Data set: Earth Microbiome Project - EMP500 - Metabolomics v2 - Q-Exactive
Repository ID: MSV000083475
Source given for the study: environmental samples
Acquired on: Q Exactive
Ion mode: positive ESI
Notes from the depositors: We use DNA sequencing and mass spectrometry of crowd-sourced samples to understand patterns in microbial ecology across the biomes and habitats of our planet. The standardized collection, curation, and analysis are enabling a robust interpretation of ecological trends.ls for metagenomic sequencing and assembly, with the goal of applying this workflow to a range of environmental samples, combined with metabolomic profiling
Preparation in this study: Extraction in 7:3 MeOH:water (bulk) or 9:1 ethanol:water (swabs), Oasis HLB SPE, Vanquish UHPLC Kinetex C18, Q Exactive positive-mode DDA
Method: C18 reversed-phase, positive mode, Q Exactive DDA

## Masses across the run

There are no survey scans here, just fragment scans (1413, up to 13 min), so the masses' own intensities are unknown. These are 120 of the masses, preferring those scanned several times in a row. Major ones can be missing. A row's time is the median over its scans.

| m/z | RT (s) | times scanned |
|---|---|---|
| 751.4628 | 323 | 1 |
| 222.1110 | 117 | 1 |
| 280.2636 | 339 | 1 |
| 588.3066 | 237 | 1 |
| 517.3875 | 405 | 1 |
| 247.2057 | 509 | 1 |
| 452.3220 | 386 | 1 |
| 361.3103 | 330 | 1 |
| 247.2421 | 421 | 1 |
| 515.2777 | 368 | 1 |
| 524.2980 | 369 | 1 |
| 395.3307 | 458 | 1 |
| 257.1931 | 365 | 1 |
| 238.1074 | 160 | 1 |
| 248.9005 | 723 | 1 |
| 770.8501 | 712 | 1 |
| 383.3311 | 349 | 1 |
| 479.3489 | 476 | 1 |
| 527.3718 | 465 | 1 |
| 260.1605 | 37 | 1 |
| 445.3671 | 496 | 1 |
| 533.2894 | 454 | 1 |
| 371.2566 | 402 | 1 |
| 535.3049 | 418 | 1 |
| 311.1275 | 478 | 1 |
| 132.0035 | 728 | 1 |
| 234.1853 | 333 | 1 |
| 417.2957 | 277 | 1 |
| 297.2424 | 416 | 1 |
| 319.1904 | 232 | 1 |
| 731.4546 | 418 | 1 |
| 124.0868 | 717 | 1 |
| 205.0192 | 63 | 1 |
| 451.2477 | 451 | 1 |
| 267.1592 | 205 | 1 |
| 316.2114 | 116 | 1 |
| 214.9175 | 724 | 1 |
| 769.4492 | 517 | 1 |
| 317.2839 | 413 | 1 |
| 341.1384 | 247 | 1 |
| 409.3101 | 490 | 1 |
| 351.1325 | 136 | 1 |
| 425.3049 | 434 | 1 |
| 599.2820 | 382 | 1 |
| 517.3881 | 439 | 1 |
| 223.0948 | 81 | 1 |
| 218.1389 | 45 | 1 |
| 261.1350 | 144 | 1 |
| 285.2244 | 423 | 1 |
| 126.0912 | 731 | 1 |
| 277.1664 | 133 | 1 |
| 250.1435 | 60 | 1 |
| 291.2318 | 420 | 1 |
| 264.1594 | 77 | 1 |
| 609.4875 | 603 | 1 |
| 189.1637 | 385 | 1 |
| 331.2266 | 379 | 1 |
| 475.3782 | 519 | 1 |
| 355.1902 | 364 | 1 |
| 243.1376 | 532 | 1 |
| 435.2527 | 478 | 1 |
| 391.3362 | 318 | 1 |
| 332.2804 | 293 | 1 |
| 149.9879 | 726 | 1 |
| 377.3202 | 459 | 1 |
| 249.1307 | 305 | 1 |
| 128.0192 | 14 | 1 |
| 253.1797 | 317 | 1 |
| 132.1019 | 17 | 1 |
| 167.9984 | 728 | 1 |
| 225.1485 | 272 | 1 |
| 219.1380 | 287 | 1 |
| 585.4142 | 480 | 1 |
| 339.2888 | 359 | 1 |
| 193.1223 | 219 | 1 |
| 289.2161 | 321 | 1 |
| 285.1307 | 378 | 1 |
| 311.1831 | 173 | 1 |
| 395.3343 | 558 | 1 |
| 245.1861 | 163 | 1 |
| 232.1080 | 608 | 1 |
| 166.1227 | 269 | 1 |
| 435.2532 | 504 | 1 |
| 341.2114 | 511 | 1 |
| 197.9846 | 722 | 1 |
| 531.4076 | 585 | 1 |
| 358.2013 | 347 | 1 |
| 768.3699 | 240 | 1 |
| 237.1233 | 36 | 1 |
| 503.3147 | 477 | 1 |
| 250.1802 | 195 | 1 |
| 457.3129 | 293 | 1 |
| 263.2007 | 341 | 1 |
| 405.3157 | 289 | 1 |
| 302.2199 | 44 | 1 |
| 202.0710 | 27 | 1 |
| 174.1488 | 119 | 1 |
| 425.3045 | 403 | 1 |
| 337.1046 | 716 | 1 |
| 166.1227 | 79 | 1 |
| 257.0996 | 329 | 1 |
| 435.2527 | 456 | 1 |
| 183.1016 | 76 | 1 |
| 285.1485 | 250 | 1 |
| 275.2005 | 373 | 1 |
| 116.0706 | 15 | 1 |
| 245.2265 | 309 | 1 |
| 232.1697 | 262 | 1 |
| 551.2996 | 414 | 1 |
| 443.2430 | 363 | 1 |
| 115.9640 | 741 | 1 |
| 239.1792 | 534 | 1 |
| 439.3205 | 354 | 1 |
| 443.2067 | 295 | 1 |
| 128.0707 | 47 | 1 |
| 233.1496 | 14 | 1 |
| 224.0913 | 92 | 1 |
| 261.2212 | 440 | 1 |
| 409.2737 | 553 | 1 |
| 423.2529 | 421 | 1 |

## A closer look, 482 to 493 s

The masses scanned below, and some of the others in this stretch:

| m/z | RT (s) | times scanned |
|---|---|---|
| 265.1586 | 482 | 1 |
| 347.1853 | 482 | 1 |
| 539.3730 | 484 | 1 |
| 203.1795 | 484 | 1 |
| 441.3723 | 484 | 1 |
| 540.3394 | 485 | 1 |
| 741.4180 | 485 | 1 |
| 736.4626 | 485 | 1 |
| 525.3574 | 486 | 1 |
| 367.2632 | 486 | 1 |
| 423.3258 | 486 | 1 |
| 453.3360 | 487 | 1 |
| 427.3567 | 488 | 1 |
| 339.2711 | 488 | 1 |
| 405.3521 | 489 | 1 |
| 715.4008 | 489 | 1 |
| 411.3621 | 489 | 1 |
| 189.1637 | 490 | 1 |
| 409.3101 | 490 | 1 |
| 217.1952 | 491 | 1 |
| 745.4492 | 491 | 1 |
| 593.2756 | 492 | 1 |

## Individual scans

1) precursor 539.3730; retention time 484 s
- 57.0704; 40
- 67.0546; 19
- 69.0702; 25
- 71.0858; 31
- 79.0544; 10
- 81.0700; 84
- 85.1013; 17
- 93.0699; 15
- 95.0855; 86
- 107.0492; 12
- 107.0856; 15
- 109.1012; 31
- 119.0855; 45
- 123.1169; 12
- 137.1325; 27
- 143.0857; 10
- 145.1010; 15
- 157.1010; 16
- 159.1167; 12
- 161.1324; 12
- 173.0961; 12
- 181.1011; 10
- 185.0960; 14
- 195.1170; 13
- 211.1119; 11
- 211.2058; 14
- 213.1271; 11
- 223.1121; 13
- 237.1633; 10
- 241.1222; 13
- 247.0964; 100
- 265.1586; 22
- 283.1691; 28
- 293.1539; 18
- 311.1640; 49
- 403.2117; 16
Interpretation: Ion formula probably C34H51O5+.
Possible structures (probability):
- CCCCCCCCCCCCCC(=O)OC12CC(C)C34OC35C=C(C)C(=O)C5(O)CC(CO)=CC4C1C2(C)C as [M+H-H2O]+ (4%)
- CCCCCCCCCCCCCC(=O)OC12CC(C)C3(O)C(C=C(CO)CC4(O)C(=O)C(C)=CC43O)C1C2(C)C as [M+H-2H2O]+ (4%)
- C=C(C)C12CC(C)C34OC(CCCCCCCCCCCCC)(OC1C3C=C(CO)CC1(O)C(=O)C(C)=CC14)O2 as [M+H-H2O]+ (3%)
- other (89%)
Peak formulas, by exact mass:
- 57.0704 C4H9+
- 67.0546 C5H7+
- 69.0702 C5H9+
- 71.0858 C5H11+
- 79.0544 C6H7+
- 81.0700 C6H9+
- 85.1013 C6H13+
- 93.0699 C7H9+
- 95.0855 C7H11+
- 107.0492 C7H7O+
- 107.0856 C8H11+
- 109.1012 C8H13+
- 119.0855 C9H11+
- 123.1169 C9H15+
- 137.1325 C10H17+
- 143.0857 C11H11+
- 157.1010 C12H13+
- 161.1324 C12H17+
- 173.0961 C12H13O+
- 181.1011 C14H13+
- 185.0960 C13H13O+
- 195.1170 C15H15+
- 211.1119 C15H15O+
- 211.2058 C14H27O+
- 213.1271 C15H17O+
- 223.1121 C16H15O+
- 237.1633 C18H21+
- 241.1222 C16H17O2+
- 247.0964 C14H15O4+
- 265.1586 C19H21O+
- 283.1691 C19H23O2+
- 293.1539 C20H21O2+
- 311.1640 C20H23O3+

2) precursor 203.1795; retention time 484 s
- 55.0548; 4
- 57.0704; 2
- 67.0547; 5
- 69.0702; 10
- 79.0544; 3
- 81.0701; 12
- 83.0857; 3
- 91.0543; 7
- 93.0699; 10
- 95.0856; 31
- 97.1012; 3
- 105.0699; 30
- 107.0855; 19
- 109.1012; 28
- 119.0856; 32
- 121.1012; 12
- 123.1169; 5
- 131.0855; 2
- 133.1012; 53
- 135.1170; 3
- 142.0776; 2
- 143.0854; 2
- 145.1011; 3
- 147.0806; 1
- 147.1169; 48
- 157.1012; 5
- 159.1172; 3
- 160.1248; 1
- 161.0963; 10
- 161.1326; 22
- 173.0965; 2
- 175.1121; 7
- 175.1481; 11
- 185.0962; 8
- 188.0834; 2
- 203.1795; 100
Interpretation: The ion is C15H23+.
Peak formulas, by exact mass:
- 55.0548 C4H7+
- 67.0547 C5H7+
- 69.0702 C5H9+
- 79.0544 C6H7+
- 81.0701 C6H9+
- 83.0857 C6H11+
- 91.0543 C7H7+
- 93.0699 C7H9+
- 95.0856 C7H11+
- 97.1012 C7H13+
- 105.0699 C8H9+ (loss of C7H14)
- 107.0855 C8H11+ (loss of C7H12)
- 109.1012 C8H13+ (loss of C7H10)
- 119.0856 C9H11+ (loss of C6H12)
- 123.1169 C9H15+ (loss of C6H8)
- 161.1326 C12H17+ (loss of C3H6)
- 175.1481 C13H19+ (loss of C2H4)
- 203.1795 C15H23+ (precursor)

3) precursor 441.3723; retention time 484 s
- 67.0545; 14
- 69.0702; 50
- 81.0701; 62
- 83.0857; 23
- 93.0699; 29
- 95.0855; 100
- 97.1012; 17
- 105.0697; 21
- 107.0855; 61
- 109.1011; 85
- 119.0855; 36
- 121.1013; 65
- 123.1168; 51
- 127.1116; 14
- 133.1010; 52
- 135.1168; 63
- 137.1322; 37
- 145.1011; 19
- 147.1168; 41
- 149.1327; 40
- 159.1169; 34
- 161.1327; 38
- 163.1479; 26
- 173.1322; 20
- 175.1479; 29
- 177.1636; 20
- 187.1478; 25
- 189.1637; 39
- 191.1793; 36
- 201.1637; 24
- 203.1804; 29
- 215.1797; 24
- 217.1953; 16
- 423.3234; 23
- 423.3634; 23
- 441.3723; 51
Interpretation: The ion is C30H49O2+.
Possible structures for C30H48O2 [M+H]+ (probability):
- allobetulone, CC1(C)CCC23CCC4(C)C(CCC5C6(C)CCC(=O)C(C)(C)C6CCC54C)C2C1OC3 (8%)
- Betulinaldehyde, C=C(C)C1CCC2(C=O)CCC3(C)C(CCC4C5(C)CCC(O)C(C)(C)C5CCC43C)C12 (4%)
- CC1(C)CCC23CCC4(C)C(CCC5C6(C)C(=O)CCC(C)(C)C6CCC54C)C2C1OC3 (4%)
- C=C(C=O)C1CCC2(C)CCC3(C)C(CCC4C5(C)CCC(O)C(C)(C)C5CCC43C)C12 (3%)
- other (81%)
Peak formulas, by exact mass:
- 67.0545 C5H7+
- 69.0702 C5H9+
- 81.0701 C6H9+
- 83.0857 C6H11+
- 93.0699 C7H9+
- 95.0855 C7H11+
- 97.1012 C7H13+
- 105.0697 C8H9+
- 107.0855 C8H11+
- 109.1011 C8H13+
- 119.0855 C9H11+
- 123.1168 C9H15+
- 127.1116 C8H15O+
- 137.1322 C10H17+
- 149.1327 C11H17+
- 161.1327 C12H17+
- 163.1479 C12H19+
- 173.1322 C13H17+
- 175.1479 C13H19+
- 177.1636 C13H21+
- 187.1478 C14H19+
- 189.1637 C14H21+
- 191.1793 C14H23+
- 201.1637 C15H21+
- 203.1804 C15H23+
- 215.1797 C16H23+
- 217.1953 C16H25+
- 423.3634 C30H47O+ (loss of H2O)
- 441.3723 C30H49O2+ (precursor)

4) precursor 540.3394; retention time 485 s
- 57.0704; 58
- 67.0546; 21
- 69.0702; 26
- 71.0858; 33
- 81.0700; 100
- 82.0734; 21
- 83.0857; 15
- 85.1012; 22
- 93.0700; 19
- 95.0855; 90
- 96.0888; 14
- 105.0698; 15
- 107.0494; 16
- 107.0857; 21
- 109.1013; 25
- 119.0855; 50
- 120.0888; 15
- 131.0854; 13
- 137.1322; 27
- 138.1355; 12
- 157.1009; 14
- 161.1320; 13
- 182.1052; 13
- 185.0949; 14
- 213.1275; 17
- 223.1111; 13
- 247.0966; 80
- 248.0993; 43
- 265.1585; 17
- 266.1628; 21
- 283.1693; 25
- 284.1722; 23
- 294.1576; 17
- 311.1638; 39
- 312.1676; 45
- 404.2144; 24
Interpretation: Low-mass fragments fit 161.1320 C12H17+, 157.1009 C12H13+, 137.1322 C10H17+, 131.0854 C10H11+, 119.0855 C9H11+, 109.1013 C8H13+, 107.0857 C8H11+, 107.0494 C7H7O+, 105.0698 C8H9+, 95.0855 C7H11+, 93.0700 C7H9+, 85.1012 C6H13+, 83.0857 C6H11+, 81.0700 C6H9+, 71.0858 C5H11+, 69.0702 C5H9+, 67.0546 C5H7+.

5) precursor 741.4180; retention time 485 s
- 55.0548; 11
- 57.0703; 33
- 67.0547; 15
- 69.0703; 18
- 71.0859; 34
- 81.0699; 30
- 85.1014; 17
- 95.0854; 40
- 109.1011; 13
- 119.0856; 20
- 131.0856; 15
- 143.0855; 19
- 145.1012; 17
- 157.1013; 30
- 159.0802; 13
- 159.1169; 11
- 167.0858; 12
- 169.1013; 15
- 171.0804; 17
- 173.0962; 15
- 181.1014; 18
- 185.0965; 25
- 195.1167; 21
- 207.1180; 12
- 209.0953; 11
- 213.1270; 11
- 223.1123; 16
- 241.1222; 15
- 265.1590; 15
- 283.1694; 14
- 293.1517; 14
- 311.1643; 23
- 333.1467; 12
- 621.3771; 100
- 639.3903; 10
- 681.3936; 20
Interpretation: Low-mass fragments fit 169.1013 C13H13+, 167.0858 C13H11+, 157.1013 C12H13+, 143.0855 C11H11+, 131.0856 C10H11+, 119.0856 C9H11+, 109.1011 C8H13+, 95.0854 C7H11+, 85.1014 C6H13+, 81.0699 C6H9+, 71.0859 C5H11+, 69.0703 C5H9+, 67.0547 C5H7+, 57.0703 C4H9+. Ranked ion formulas (unconfirmed): C40H62NaO11+, score 0.15.

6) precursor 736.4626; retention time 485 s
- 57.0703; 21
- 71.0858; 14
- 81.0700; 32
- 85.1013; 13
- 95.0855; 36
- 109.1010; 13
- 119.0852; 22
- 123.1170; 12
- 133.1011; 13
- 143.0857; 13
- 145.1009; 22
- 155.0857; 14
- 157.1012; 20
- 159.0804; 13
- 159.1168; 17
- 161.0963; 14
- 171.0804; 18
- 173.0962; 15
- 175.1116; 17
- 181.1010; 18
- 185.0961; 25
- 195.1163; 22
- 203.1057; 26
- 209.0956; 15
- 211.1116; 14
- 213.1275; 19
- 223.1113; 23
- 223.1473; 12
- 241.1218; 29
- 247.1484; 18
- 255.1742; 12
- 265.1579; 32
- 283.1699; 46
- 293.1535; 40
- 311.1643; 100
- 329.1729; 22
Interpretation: Ion formula probably C40H66NO11+.
Possible structures for C40H62O11 [M+NH4]+ (probability):
- CCCCCCCCCCCCCC(=O)OC1CC(OC(C)=O)C2(C)C(OC(C)=O)CCC(C)=CC3OC(=O)C4(C)OC34C(OC(C)=O)C2C1C (in silico) (14%)
- other (86%)
Peak formulas, by exact mass:
- 57.0703 C4H9+
- 71.0858 C5H11+
- 81.0700 C6H9+
- 85.1013 C6H13+
- 95.0855 C7H11+
- 109.1010 C8H13+
- 119.0852 C9H11+
- 123.1170 C9H15+
- 143.0857 C11H11+
- 155.0857 C12H11+
- 157.1012 C12H13+
- 159.0804 C11H11O+
- 161.0963 C11H13O+
- 171.0804 C12H11O+
- 173.0962 C12H13O+
- 175.1116 C12H15O+
- 181.1010 C14H13+
- 185.0961 C13H13O+
- 195.1163 C15H15+
- 203.1057 C13H15O2+
- 209.0956 C15H13O+
- 211.1116 C15H15O+
- 213.1275 C15H17O+
- 223.1113 C16H15O+
- 223.1473 C17H19+
- 241.1218 C16H17O2+
- 247.1484 C19H19+
- 255.1742 C18H23O+
- 265.1579 C19H21O+
- 283.1699 C19H23O2+
- 293.1535 C20H21O2+
- 311.1643 C20H23O3+

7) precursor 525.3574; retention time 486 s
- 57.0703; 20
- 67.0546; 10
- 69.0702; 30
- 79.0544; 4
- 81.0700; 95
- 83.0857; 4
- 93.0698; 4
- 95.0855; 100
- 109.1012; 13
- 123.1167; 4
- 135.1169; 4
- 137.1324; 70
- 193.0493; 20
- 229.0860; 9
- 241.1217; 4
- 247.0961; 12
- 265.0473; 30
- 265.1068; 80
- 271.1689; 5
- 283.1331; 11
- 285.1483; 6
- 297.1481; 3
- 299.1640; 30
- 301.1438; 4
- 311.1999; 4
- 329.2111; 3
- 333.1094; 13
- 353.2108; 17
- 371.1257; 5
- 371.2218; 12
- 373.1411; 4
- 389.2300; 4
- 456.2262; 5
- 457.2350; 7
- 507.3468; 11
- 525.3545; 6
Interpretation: Ion formula probably C33H49O5+.
Peak formulas, by exact mass:
- 57.0703 C4H9+
- 67.0546 C5H7+
- 69.0702 C5H9+
- 79.0544 C6H7+
- 81.0700 C6H9+
- 95.0855 C7H11+
- 109.1012 C8H13+
- 123.1167 C9H15+
- 137.1324 C10H17+
- 193.0493 C10H9O4+
- 229.0860 C14H13O3+
- 247.0961 C14H15O4+
- 265.1068 C14H17O5+
- 271.1689 C18H23O2+
- 283.1331 C18H19O3+
- 285.1483 C18H21O3+
- 299.1640 C19H23O3+
- 301.1438 C18H21O4+
- 311.1999 C21H27O2+
- 353.2108 C23H29O3+
- 371.2218 C23H31O4+
- 507.3468 C33H47O4+ (loss of H2O)
- 525.3545 C33H49O5+ (precursor)

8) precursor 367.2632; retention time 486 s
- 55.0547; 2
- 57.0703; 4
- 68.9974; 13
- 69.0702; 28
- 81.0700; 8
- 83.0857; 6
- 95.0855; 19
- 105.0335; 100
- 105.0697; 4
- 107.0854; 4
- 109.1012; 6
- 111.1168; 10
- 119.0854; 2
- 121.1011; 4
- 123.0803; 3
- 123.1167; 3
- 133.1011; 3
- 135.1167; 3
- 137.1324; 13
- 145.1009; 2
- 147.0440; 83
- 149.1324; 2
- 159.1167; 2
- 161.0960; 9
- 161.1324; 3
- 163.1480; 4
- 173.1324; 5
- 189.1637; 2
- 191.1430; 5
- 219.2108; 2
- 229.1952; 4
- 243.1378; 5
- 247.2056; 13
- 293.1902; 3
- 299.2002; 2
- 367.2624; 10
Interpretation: The ion is C25H35O2+.
Peak formulas, by exact mass:
- 57.0703 C4H9+
- 68.9974 C3HO2+
- 69.0702 C5H9+
- 81.0700 C6H9+
- 83.0857 C6H11+
- 95.0855 C7H11+
- 105.0335 C7H5O+
- 109.1012 C8H13+
- 111.1168 C8H15+
- 137.1324 C10H17+
- 147.0440 C9H7O2+
- 161.0960 C11H13O+
- 173.1324 C13H17+
- 191.1430 C13H19O+
- 243.1378 C16H19O2+
- 247.2056 C17H27O+
- 367.2624 C25H35O2+ (precursor)

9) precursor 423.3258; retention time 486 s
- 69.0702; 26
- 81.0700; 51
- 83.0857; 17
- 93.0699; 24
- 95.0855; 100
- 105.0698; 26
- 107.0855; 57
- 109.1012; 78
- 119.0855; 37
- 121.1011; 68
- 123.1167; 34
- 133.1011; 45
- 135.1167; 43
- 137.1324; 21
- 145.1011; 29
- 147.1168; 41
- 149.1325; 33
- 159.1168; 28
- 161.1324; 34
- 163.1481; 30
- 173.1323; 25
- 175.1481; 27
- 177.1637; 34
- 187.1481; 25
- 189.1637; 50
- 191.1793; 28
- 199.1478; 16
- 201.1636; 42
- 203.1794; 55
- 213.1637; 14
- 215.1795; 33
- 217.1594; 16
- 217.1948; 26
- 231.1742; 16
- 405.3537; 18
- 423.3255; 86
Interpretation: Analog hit: Katonic acid methyl ester | COC(=O)C1(C)CCC2(C)CCC3(C)C(=CCC4C5(C)CCC(O)C(C)(C)C5CCC43C)C2C1 | [M+H-H2O]+ | delta -30.0470 | -C2H6. Ion formula C29H43O2+. The formula is firmer than the structure.
Peak formulas, by exact mass:
- 69.0702 C5H9+
- 81.0700 C6H9+
- 83.0857 C6H11+
- 93.0699 C7H9+
- 95.0855 C7H11+
- 105.0698 C8H9+
- 107.0855 C8H11+
- 109.1012 C8H13+
- 119.0855 C9H11+
- 123.1167 C9H15+
- 137.1324 C10H17+
- 149.1325 C11H17+
- 161.1324 C12H17+
- 163.1481 C12H19+
- 173.1323 C13H17+
- 175.1481 C13H19+
- 177.1637 C13H21+
- 187.1481 C14H19+
- 189.1637 C14H21+
- 191.1793 C14H23+
- 201.1636 C15H21+
- 203.1794 C15H23+
- 213.1637 C16H21+
- 215.1795 C16H23+
- 217.1948 C16H25+
- 423.3255 C29H43O2+ (precursor)

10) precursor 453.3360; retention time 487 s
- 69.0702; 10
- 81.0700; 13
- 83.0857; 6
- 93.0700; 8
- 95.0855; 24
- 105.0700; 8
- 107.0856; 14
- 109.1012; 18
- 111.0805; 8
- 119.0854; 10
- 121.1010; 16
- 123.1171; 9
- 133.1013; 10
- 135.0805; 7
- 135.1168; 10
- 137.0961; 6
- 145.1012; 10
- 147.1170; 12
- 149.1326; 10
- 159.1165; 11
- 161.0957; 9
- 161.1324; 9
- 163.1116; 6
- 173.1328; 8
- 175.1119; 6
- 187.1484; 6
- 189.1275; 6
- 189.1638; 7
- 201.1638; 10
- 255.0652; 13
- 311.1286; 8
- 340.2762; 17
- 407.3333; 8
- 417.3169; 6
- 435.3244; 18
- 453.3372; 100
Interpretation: The ion is C30H45O3+.
Peak formulas, by exact mass:
- 69.0702 C5H9+
- 81.0700 C6H9+
- 83.0857 C6H11+
- 93.0700 C7H9+
- 95.0855 C7H11+
- 105.0700 C8H9+
- 107.0856 C8H11+
- 109.1012 C8H13+
- 111.0805 C7H11O+
- 119.0854 C9H11+
- 123.1171 C9H15+
- 135.0805 C9H11O+
- 137.0961 C9H13O+
- 149.1326 C11H17+
- 161.0957 C11H13O+
- 161.1324 C12H17+
- 163.1116 C11H15O+
- 173.1328 C13H17+
- 175.1119 C12H15O+
- 187.1484 C14H19+
- 189.1275 C13H17O+
- 189.1638 C14H21+
- 201.1638 C15H21+
- 340.2762 C24H36O+•
- 435.3244 C30H43O2+ (loss of H2O)
- 453.3372 C30H45O3+ (precursor)

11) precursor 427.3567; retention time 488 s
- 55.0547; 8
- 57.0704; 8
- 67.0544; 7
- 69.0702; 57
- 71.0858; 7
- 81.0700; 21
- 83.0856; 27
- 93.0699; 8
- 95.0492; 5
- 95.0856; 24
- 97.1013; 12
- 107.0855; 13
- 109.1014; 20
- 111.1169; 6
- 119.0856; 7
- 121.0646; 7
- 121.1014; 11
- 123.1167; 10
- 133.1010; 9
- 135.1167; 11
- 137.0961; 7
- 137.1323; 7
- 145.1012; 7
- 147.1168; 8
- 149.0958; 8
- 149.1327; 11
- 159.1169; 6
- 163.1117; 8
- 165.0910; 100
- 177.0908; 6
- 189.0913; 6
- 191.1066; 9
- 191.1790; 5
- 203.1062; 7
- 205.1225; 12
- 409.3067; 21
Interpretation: Ion C29H47O2+, likely [M+H]+ of C29H46O2; structure open.
Possible structures for C29H46O2 [M+H]+ (probability):
- CC(C)=CCCC(C)=CCCC(C)CCCC1(C)CCc2c(C)c(O)c(C)c(C)c2O1 (44%)
- other (56%)
Peak formulas, by exact mass:
- 55.0547 C4H7+
- 57.0704 C4H9+
- 67.0544 C5H7+
- 69.0702 C5H9+
- 71.0858 C5H11+
- 81.0700 C6H9+
- 83.0856 C6H11+
- 93.0699 C7H9+
- 95.0492 C6H7O+
- 95.0856 C7H11+
- 97.1013 C7H13+
- 107.0855 C8H11+
- 109.1014 C8H13+
- 111.1169 C8H15+
- 119.0856 C9H11+
- 121.0646 C8H9O+
- 123.1167 C9H15+
- 137.0961 C9H13O+
- 137.1323 C10H17+
- 149.0958 C10H13O+
- 149.1327 C11H17+
- 163.1117 C11H15O+
- 165.0910 C10H13O2+
- 177.0908 C11H13O2+
- 189.0913 C12H13O2+
- 191.1066 C12H15O2+
- 191.1790 C14H23+
- 203.1062 C13H15O2+
- 205.1225 C13H17O2+

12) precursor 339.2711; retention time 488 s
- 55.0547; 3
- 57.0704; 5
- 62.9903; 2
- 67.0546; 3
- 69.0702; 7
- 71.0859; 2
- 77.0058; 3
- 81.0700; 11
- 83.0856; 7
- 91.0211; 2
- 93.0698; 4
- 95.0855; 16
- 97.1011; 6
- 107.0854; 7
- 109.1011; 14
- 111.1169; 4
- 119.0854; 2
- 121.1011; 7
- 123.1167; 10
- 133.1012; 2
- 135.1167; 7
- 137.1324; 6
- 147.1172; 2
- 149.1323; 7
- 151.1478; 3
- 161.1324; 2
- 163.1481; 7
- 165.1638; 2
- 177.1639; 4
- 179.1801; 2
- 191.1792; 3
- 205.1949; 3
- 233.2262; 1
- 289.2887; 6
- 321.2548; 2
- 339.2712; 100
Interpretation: Ranked ion formulas (unconfirmed): C21H39OS+, score 0.80. Assuming C21H39OS+: assigned ions: 289.2887 C21H37+, 233.2262 C17H29+, 205.1949 C15H25+, 191.1792 C14H23+, 179.1801 C13H23+, 177.1639 C13H21+, 165.1638 C12H21+, 163.1481 C12H19+, 161.1324 C12H17+, 151.1478 C11H19+, 149.1323 C11H17+, 137.1324 C10H17+, 123.1167 C9H15+, 119.0854 C9H11+, 111.1169 C8H15+, 109.1011 C8H13+, 107.0854 C8H11+, 97.1011 C7H13+, 95.0855 C7H11+, 93.0698 C7H9+, 91.0211 C3H7OS+, 83.0856 C6H11+, 81.0700 C6H9+, 77.0058 C2H5OS+, 71.0859 C5H11+, 69.0702 C5H9+, 67.0546 C5H7+, 62.9903 CH3OS+, 57.0704 C4H9+, 55.0547 C4H7+.

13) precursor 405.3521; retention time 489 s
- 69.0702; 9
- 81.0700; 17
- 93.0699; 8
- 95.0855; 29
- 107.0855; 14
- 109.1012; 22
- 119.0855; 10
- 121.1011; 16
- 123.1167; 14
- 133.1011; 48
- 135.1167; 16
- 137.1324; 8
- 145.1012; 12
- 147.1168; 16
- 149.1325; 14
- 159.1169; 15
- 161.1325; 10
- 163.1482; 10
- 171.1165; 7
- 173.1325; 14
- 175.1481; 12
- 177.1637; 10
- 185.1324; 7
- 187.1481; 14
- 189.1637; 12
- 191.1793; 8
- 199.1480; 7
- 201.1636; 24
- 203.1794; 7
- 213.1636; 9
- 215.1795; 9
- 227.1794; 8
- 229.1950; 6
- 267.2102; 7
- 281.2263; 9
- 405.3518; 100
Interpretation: The ion is C30H45+.
Peak formulas, by exact mass:
- 69.0702 C5H9+
- 81.0700 C6H9+
- 93.0699 C7H9+
- 95.0855 C7H11+
- 107.0855 C8H11+
- 109.1012 C8H13+
- 119.0855 C9H11+
- 123.1167 C9H15+
- 137.1324 C10H17+
- 149.1325 C11H17+
- 161.1325 C12H17+
- 163.1482 C12H19+
- 171.1165 C13H15+
- 173.1325 C13H17+
- 175.1481 C13H19+
- 177.1637 C13H21+
- 185.1324 C14H17+
- 187.1481 C14H19+
- 189.1637 C14H21+
- 191.1793 C14H23+
- 199.1480 C15H19+
- 201.1636 C15H21+
- 203.1794 C15H23+
- 213.1636 C16H21+
- 215.1795 C16H23+
- 227.1794 C17H23+
- 229.1950 C17H25+
- 267.2102 C20H27+
- 281.2263 C21H29+
- 405.3518 C30H45+ (precursor)

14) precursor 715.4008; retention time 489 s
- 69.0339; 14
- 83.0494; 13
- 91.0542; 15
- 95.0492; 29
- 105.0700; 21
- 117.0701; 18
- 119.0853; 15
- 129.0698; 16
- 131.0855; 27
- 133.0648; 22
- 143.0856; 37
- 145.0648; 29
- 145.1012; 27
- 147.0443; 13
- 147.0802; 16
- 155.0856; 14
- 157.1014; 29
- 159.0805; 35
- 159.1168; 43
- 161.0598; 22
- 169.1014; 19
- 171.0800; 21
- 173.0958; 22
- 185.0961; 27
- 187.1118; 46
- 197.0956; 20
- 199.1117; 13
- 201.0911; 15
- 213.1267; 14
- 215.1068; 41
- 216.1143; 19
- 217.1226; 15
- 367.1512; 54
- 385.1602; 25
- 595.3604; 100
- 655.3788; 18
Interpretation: Losses from the precursor: C2H4O2 to 655.3788. Low-mass fragments fit 171.0800 C12H11O+, 169.1014 C13H13+, 157.1014 C12H13+, 155.0856 C12H11+, 143.0856 C11H11+, 131.0855 C10H11+, 129.0698 C10H9+, 119.0853 C9H11+, 117.0701 C9H9+, 105.0700 C8H9+, 95.0492 C6H7O+, 91.0542 C7H7+, 83.0494 C5H7O+, 69.0339 C4H5O+.

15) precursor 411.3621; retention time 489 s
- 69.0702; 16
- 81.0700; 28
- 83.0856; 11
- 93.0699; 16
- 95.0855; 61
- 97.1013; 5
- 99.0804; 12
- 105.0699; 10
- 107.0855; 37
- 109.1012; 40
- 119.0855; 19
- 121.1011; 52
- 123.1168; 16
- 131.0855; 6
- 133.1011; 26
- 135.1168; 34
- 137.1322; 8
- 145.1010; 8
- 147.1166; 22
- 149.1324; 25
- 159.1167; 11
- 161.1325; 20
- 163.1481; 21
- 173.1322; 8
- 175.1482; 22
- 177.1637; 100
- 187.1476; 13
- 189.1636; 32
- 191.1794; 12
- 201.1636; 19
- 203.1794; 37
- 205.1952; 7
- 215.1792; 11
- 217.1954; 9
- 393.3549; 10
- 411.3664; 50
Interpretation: The ion is C29H47O+.
Peak formulas, by exact mass:
- 69.0702 C5H9+
- 81.0700 C6H9+
- 83.0856 C6H11+
- 93.0699 C7H9+
- 95.0855 C7H11+
- 97.1013 C7H13+
- 99.0804 C6H11O+
- 105.0699 C8H9+
- 107.0855 C8H11+
- 109.1012 C8H13+
- 119.0855 C9H11+
- 123.1168 C9H15+
- 131.0855 C10H11+
- 137.1322 C10H17+
- 149.1324 C11H17+
- 161.1325 C12H17+
- 163.1481 C12H19+
- 173.1322 C13H17+
- 175.1482 C13H19+
- 177.1637 C13H21+
- 187.1476 C14H19+
- 189.1636 C14H21+
- 191.1794 C14H23+
- 201.1636 C15H21+
- 203.1794 C15H23+
- 205.1952 C15H25+
- 215.1792 C16H23+
- 217.1954 C16H25+
- 411.3664 C29H47O+ (precursor)

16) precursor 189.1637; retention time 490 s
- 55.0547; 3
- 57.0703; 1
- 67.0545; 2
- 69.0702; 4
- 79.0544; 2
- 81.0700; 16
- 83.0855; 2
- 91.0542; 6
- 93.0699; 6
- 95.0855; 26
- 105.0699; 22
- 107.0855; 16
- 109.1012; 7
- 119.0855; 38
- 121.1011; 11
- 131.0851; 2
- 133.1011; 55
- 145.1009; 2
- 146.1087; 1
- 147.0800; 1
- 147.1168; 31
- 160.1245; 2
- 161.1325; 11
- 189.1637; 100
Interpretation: The ion is C14H21+.
Peak formulas, by exact mass:
- 55.0547 C4H7+
- 67.0545 C5H7+
- 69.0702 C5H9+
- 81.0700 C6H9+
- 91.0542 C7H7+ (loss of C7H14)
- 93.0699 C7H9+ (loss of C7H12)
- 95.0855 C7H11+ (loss of C7H10)
- 105.0699 C8H9+ (loss of C6H12)
- 107.0855 C8H11+ (loss of C6H10)
- 109.1012 C8H13+ (loss of C6H8)
- 119.0855 C9H11+ (loss of C5H10)
- 161.1325 C12H17+ (loss of C2H4)
- 189.1637 C14H21+ (precursor)

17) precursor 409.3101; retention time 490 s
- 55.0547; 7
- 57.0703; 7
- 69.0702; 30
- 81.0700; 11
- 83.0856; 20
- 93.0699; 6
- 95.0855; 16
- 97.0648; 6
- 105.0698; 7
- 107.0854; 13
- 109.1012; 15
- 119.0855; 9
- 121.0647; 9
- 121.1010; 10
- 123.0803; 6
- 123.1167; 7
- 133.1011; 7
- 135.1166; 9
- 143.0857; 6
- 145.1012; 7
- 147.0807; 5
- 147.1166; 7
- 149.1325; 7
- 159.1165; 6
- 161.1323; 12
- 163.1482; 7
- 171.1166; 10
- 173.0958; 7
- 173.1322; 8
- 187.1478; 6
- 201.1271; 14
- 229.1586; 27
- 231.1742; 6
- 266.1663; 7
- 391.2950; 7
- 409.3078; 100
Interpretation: Ion formula probably C28H41O2+.
Peak formulas, by exact mass:
- 55.0547 C4H7+
- 57.0703 C4H9+
- 69.0702 C5H9+
- 81.0700 C6H9+
- 83.0856 C6H11+
- 93.0699 C7H9+
- 95.0855 C7H11+
- 97.0648 C6H9O+
- 105.0698 C8H9+
- 107.0854 C8H11+
- 109.1012 C8H13+
- 119.0855 C9H11+
- 121.0647 C8H9O+
- 123.0803 C8H11O+
- 123.1167 C9H15+
- 143.0857 C11H11+
- 147.0807 C10H11O+
- 149.1325 C11H17+
- 161.1323 C12H17+
- 163.1482 C12H19+
- 171.1166 C13H15+
- 173.0958 C12H13O+
- 173.1322 C13H17+
- 187.1478 C14H19+
- 201.1271 C14H17O+
- 229.1586 C16H21O+
- 231.1742 C16H23O+
- 266.1663 C19H22O+•
- 409.3078 C28H41O2+ (precursor)

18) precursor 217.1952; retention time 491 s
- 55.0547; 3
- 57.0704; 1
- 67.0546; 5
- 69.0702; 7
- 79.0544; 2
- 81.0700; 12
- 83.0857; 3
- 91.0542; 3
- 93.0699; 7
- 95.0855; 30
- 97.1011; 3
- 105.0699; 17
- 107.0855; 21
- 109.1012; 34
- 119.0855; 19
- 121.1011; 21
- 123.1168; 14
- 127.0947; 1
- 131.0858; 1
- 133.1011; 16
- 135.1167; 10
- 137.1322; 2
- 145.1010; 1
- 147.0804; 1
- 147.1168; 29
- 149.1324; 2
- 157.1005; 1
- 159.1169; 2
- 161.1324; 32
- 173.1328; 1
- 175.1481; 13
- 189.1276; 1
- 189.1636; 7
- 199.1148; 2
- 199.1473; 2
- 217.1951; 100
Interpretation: The ion is C16H25+.
Peak formulas, by exact mass:
- 55.0547 C4H7+
- 57.0704 C4H9+
- 67.0546 C5H7+
- 69.0702 C5H9+
- 79.0544 C6H7+
- 81.0700 C6H9+
- 83.0857 C6H11+
- 91.0542 C7H7+
- 93.0699 C7H9+
- 95.0855 C7H11+
- 97.1011 C7H13+
- 105.0699 C8H9+
- 107.0855 C8H11+
- 109.1012 C8H13+
- 119.0855 C9H11+ (loss of C7H14)
- 123.1168 C9H15+ (loss of C7H10)
- 137.1322 C10H17+ (loss of C6H8)
- 149.1324 C11H17+ (loss of C5H8)
- 161.1324 C12H17+ (loss of C4H8)
- 175.1481 C13H19+ (loss of C3H6)
- 189.1636 C14H21+ (loss of C2H4)
- 217.1951 C16H25+ (precursor)

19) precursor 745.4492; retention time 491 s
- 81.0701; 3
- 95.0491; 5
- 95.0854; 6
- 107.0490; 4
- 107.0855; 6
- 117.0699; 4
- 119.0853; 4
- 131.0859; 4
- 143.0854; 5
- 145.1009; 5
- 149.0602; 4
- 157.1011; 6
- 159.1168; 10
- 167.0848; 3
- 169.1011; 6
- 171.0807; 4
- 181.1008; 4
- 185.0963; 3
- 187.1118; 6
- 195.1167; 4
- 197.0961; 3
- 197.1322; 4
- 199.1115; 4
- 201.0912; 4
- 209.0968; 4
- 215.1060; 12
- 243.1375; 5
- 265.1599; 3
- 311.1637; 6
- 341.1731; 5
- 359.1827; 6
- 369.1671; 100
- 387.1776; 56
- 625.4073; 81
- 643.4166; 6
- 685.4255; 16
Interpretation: Ion formula probably C40H66NaO11+.
Peak formulas, by exact mass:
- 95.0491 C6H7O+
- 95.0854 C7H11+
- 107.0855 C8H11+
- 117.0699 C9H9+
- 143.0854 C11H11+
- 149.0602 C9H9O2+
- 157.1011 C12H13+
- 169.1011 C13H13+
- 187.1118 C13H15O+
- 195.1167 C15H15+
- 199.1115 C14H15O+
- 215.1060 C14H15O2+
- 243.1375 C16H19O2+
- 311.1637 C20H23O3+
- 341.1731 C19H26NaO4+
- 359.1827 C19H28NaO5+
- 369.1671 C20H26NaO5+
- 387.1776 C20H28NaO6+
- 625.4073 C36H58NaO7+
- 643.4166 C36H60NaO8+

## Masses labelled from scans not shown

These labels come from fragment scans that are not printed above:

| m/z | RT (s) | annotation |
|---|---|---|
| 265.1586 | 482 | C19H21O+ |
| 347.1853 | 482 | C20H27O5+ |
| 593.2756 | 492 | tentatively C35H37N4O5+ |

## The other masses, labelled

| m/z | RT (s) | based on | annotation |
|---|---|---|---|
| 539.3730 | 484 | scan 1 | tentatively C34H51O5+ |
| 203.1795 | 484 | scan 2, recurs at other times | C15H23+ (perhaps background, or a peak's tail) |
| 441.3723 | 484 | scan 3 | C30H49O2+ |
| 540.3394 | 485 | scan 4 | not assigned |
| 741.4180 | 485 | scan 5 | not assigned |
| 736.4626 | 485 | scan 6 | tentatively C40H66NO11+ |
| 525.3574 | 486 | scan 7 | tentatively C33H49O5+ |
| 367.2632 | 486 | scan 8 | C25H35O2+ |
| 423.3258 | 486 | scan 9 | C29H43O2+ |
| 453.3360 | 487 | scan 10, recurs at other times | C30H45O3+ (perhaps background, or a peak's tail) |
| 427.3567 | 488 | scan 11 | probably C29H46O2 [M+H]+ |
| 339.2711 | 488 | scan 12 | not assigned |
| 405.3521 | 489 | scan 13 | C30H45+ |
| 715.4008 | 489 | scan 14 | not assigned |
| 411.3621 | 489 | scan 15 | C29H47O+ |
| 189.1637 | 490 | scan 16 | C14H21+ |
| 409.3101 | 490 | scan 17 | tentatively C28H41O2+ |
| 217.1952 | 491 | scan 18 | C16H25+ |
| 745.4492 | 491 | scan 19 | tentatively C40H66NaO11+ |